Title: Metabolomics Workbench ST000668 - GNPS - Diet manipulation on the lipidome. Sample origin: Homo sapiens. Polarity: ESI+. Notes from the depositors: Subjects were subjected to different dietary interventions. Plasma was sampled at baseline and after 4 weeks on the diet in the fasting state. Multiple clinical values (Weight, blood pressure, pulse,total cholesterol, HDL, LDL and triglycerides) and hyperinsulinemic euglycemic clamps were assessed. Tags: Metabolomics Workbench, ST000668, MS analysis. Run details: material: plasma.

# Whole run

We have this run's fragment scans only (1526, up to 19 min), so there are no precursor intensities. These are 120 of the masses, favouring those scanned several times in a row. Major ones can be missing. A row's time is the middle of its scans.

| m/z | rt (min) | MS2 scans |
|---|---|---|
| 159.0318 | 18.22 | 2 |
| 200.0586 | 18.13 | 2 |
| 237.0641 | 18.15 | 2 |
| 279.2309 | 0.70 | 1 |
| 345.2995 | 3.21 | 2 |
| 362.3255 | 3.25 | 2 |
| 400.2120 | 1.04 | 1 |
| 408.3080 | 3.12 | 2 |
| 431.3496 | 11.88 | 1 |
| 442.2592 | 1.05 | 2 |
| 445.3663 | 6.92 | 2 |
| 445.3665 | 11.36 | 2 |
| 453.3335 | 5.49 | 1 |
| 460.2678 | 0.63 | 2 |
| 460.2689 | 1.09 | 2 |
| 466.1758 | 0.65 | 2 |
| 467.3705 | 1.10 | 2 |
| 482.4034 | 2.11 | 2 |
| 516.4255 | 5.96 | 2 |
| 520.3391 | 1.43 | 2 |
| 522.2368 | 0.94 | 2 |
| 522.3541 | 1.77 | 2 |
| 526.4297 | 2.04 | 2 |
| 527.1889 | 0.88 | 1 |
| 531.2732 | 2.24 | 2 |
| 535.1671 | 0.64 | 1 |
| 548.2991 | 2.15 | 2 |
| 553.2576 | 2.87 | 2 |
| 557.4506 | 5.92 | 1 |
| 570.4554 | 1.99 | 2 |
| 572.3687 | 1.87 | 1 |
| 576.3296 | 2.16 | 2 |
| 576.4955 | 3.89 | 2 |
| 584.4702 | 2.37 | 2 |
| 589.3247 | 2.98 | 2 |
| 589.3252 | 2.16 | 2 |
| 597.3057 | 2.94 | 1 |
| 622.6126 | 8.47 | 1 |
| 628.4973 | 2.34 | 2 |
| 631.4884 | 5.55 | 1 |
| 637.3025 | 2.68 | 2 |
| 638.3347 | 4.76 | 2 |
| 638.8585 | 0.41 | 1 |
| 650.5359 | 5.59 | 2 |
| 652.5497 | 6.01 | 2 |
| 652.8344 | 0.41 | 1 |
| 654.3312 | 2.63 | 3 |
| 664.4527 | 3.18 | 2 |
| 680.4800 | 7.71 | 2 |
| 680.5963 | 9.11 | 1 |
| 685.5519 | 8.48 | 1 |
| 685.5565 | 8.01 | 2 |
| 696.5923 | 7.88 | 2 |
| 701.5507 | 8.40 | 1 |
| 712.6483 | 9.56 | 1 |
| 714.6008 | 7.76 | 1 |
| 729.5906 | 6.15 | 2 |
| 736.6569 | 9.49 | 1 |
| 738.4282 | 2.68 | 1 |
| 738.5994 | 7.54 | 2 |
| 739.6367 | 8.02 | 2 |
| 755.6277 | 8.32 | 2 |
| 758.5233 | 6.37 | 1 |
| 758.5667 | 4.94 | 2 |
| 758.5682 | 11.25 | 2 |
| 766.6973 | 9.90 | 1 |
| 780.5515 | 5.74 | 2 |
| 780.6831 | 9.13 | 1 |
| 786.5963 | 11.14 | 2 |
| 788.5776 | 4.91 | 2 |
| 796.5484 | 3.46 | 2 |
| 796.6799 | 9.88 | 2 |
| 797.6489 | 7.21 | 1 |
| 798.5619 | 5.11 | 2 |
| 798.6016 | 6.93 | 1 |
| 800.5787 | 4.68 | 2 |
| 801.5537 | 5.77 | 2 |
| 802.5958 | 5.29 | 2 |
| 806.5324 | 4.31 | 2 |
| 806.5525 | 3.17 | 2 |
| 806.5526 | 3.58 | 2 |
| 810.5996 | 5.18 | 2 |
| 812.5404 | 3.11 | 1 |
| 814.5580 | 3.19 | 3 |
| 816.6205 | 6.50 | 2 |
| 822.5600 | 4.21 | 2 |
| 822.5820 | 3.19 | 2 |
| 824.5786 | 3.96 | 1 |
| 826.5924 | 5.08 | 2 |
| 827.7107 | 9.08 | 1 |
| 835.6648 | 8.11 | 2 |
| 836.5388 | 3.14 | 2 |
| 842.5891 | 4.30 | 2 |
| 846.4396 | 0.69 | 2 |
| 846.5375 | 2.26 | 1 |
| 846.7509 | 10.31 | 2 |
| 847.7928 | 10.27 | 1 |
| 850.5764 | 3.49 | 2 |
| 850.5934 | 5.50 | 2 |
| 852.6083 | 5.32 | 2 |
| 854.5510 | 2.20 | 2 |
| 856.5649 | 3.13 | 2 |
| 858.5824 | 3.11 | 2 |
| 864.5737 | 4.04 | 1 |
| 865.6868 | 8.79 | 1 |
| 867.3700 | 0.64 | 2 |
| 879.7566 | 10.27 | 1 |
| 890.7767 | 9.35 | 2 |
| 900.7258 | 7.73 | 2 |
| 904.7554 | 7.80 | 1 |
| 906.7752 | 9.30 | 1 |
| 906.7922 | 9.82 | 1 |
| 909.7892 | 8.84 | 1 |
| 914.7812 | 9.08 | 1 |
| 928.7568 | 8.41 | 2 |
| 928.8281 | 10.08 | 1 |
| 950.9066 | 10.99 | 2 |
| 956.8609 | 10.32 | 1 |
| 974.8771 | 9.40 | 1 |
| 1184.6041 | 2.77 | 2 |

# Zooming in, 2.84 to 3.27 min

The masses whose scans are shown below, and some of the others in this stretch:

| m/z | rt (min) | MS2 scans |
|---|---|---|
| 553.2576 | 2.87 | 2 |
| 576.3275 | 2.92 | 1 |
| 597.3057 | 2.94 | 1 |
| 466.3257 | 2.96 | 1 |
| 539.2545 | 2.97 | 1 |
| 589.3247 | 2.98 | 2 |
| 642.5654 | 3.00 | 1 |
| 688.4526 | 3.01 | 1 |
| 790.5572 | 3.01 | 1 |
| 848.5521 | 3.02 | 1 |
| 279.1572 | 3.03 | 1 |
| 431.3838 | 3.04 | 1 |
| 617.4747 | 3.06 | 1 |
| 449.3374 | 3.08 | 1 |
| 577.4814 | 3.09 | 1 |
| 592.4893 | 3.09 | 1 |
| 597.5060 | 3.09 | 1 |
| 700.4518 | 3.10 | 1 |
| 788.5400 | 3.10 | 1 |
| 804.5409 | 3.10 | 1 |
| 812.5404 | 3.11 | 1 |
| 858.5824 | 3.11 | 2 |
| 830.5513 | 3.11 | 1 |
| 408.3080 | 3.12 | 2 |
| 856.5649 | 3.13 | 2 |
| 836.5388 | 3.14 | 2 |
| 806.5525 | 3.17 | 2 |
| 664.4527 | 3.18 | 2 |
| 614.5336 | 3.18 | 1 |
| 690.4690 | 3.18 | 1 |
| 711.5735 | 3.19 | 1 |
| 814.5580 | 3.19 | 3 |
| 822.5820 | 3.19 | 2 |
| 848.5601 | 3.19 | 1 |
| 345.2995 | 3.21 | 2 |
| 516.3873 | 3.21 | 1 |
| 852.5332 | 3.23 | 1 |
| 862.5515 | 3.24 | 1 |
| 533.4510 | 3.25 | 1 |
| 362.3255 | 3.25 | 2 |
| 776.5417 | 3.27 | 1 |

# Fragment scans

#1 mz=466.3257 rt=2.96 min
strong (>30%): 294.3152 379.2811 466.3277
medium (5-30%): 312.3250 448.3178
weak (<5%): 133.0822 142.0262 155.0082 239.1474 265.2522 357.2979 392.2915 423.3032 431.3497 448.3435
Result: Ion C23H49NO6P+, likely [M+H]+ of C23H48NO6P; structure open. A better scan would help confirm this. Confidence 0.77.
Peak assignments:
- 466.3277 C23H49NO6P+ (precursor)
- 448.3178 C23H47NO5P+ (H2O lost)
- 392.2915 C20H43NO4P+ (C3H6O2 lost)
- 312.3250 C20H42NO+
- 294.3152 C20H40N+
- 265.2522 C18H33O+

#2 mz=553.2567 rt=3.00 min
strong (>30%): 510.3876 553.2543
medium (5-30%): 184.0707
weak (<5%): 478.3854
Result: Best ion formula, uncertain: C33H38NaO6+. This ion alone may not settle the call. Some main peaks are unassigned, so the spectrum may be mixed.

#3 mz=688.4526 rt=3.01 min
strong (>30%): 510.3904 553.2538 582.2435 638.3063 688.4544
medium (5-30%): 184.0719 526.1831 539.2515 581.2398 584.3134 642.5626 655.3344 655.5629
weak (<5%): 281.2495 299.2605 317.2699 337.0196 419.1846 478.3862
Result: Best ion formula, uncertain: C36H67NO9P+. Some main peaks are unassigned, so the spectrum may be mixed.

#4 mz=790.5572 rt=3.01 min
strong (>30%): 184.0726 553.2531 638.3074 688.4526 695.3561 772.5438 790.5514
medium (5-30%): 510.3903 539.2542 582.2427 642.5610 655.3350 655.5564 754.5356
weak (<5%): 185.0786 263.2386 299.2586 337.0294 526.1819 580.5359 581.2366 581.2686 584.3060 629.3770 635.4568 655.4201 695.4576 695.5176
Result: Precursor loses H2O to 772.5438, 2 H2O to 754.5356.

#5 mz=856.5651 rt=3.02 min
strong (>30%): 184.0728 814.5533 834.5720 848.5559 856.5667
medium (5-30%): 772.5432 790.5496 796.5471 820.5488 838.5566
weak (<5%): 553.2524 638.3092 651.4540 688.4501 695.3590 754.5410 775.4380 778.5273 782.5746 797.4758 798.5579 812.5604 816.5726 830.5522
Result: Precursor loses H2O to 838.5566, C2H2O to 814.5533, C2H4O2 to 796.5471.

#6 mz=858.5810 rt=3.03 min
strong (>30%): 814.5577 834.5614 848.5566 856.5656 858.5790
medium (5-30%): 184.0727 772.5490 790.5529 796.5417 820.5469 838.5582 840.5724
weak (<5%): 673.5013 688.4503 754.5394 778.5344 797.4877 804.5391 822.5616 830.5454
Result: Best ion formula, uncertain: C46H85NO11P+.

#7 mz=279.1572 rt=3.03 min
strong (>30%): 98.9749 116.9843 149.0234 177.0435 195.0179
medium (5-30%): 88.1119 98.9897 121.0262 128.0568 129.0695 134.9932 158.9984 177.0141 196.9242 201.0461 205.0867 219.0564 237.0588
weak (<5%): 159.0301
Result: Ion C16H23O4+, likely [M+H]+ of C16H22O4; structure open. Some main peaks are unassigned, so the spectrum may be mixed.

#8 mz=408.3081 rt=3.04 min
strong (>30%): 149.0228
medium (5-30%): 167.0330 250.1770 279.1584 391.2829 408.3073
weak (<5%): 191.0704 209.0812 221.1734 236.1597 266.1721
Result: Ion C24H42NO4+, likely [M+NH4]+ of C24H38O4; structure open. Confidence 0.87.
Peak assignments:
- 408.3073 C24H42NO4+ (precursor)
- 391.2829 C24H39O4+ (NH3 lost)
- 279.1584 C16H23O4+
- 167.0330 C8H7O4+
- 149.0228 C8H5O3+

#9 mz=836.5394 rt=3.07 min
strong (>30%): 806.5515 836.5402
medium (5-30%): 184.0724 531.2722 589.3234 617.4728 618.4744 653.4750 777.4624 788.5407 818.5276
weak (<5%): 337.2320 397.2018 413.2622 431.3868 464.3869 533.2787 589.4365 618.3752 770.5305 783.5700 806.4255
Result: Best ion formula, uncertain: C44H80NNaO10P+. This ion alone may not settle the call. Confidence 0.78.
Peak assignments:
- 836.5402 C44H80NNaO10P+ (precursor)
- 818.5276 C44H78NNaO9P+ (H2O lost)
- 777.4624 C41H71NaO10P+ (C3H9N lost)
- 589.3234 C31H51NaO7P+
- 531.2722 C26H44O9P+
- 337.2320 C18H34NaO4+

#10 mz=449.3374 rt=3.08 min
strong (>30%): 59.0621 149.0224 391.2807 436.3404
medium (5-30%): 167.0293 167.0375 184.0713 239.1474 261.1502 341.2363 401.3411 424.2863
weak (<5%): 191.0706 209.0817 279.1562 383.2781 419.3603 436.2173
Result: Ion formula C26H45N2O4+; adduct and structure open. This ion alone may not settle the call. Some main peaks are unassigned, so the spectrum may be mixed.

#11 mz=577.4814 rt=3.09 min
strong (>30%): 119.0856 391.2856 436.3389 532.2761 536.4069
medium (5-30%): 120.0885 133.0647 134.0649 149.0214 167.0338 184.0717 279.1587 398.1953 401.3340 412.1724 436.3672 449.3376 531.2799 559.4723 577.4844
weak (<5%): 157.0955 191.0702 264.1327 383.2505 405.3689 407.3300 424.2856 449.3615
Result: Best ion formula, uncertain: C36H65O5+. Some main peaks are unassigned, so the spectrum may be mixed.

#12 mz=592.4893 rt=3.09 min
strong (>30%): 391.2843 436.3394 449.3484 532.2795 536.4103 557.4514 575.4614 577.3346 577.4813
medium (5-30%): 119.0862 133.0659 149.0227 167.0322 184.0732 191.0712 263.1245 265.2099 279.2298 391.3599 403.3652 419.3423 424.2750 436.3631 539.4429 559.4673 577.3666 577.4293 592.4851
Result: Best ion formula, uncertain: C36H66NO5+. A better scan would help confirm this.

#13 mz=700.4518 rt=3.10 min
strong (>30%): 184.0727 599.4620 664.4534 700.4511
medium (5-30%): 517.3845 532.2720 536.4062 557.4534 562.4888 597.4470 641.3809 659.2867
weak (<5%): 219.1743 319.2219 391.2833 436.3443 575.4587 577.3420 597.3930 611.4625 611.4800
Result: Best ion formula, uncertain: C37H67NO9P+.

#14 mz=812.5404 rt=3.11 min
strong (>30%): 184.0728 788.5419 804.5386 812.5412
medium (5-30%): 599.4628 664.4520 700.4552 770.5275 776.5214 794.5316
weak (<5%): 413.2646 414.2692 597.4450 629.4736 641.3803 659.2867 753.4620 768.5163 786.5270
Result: Best ion formula, uncertain: C44H79NO10P+.

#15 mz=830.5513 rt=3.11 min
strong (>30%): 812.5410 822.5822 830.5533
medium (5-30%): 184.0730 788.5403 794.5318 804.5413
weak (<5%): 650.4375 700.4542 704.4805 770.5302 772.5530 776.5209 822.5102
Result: Best ion formula, uncertain: C44H81NO11P+. A better scan would help confirm this. Confidence 0.73.
Peak assignments:
- 830.5533 C44H81NO11P+ (precursor)
- 812.5410 C44H79NO10P+ (H2O lost)
- 804.5413 C42H79NO11P+ (C2H2 lost)
- 794.5318 C44H77NO9P+ (2 H2O lost)
- 788.5403 C42H79NO10P+ (C2H2O lost)
- 776.5209 C44H75NO8P+ (3 H2O lost)
- 650.4375 C33H65NO9P+
- 184.0730 C5H15NO4P+

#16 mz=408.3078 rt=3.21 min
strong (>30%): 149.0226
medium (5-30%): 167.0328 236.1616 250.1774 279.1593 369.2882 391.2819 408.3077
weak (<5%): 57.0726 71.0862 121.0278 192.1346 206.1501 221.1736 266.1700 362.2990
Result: Ion formula C24H42NO4+; adduct and structure open. Confidence 0.99.
Peak assignments:
- 408.3077 C24H42NO4+ (precursor)
- 391.2819 C24H39O4+ (NH3 lost)
- 279.1593 C16H23O4+
- 167.0328 C8H7O4+
- 149.0226 C8H5O3+

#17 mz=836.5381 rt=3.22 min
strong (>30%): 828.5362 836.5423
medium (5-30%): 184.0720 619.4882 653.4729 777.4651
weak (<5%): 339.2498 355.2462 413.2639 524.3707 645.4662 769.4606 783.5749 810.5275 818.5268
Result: Best ion formula, uncertain: C44H80NNaO10P+. Confidence 0.51.
Peak assignments:
- 836.5423 C44H80NNaO10P+ (precursor)
- 818.5268 C44H78NNaO9P+ (H2O lost)
- 777.4651 C41H71NaO10P+ (C3H9N lost)
- 339.2498 C18H36NaO4+

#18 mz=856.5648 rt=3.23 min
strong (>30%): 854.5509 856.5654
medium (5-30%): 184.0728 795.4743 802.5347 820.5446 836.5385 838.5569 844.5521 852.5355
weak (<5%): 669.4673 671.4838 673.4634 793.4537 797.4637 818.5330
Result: Precursor loses H2O to 838.5569, 2 H2O to 820.5446, 3 H2O to 802.5347.

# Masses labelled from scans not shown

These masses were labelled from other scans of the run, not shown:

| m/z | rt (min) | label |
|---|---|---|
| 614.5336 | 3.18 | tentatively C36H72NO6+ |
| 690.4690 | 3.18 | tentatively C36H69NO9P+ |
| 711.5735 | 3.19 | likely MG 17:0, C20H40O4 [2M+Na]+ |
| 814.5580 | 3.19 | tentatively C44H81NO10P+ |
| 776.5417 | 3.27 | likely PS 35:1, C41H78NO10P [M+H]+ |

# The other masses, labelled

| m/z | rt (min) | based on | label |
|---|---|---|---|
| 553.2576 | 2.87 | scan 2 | tentatively C33H38NaO6+ (the spectrum may be mixed) |
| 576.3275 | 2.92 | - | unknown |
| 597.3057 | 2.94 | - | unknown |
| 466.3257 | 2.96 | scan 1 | probably C23H48NO6P [M+H]+ |
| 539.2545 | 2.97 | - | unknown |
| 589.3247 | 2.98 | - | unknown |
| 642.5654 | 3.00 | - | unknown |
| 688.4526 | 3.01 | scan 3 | tentatively C36H67NO9P+ (the spectrum may be mixed) |
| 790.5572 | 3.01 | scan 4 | unknown |
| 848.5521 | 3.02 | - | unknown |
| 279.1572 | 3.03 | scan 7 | probably C16H22O4 [M+H]+ (the spectrum may be mixed) |
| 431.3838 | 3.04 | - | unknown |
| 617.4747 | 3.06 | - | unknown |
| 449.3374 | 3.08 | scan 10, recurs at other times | probably C26H45N2O4+ (the spectrum may be mixed) (perhaps background, or a peak's tail) |
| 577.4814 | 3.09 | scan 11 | tentatively C36H65O5+ (the spectrum may be mixed) |
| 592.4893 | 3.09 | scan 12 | tentatively C36H66NO5+ |
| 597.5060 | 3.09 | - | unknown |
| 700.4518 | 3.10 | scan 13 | tentatively C37H67NO9P+ |
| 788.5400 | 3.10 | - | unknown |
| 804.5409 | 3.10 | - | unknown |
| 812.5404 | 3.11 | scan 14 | tentatively C44H79NO10P+ |
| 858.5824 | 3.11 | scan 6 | tentatively C46H85NO11P+ |
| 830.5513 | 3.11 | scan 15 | tentatively C44H81NO11P+ |
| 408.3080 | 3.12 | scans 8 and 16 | probably C24H38O4 [M+NH4]+ |
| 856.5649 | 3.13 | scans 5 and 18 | unknown |
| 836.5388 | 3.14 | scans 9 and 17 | tentatively C44H80NNaO10P+ |
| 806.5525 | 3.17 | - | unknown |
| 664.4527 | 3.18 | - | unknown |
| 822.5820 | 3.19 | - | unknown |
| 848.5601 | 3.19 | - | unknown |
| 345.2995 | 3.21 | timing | probably [M+H]+ of the molecule that gives 711.5735 (likely MG 17:0) |
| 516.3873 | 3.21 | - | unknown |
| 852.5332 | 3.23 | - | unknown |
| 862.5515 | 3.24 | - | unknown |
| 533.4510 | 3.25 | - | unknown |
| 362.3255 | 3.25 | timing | probably [M+NH4]+ of the molecule that gives 711.5735 (likely MG 17:0) |

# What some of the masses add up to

- At 3.19 min, 3 masses probably come from one molecule, likely MG 17:0 (C20H40O4): 711.5735 [2M+Na]+, 345.2995 [M+H]+ and 362.3255 [M+NH4]+.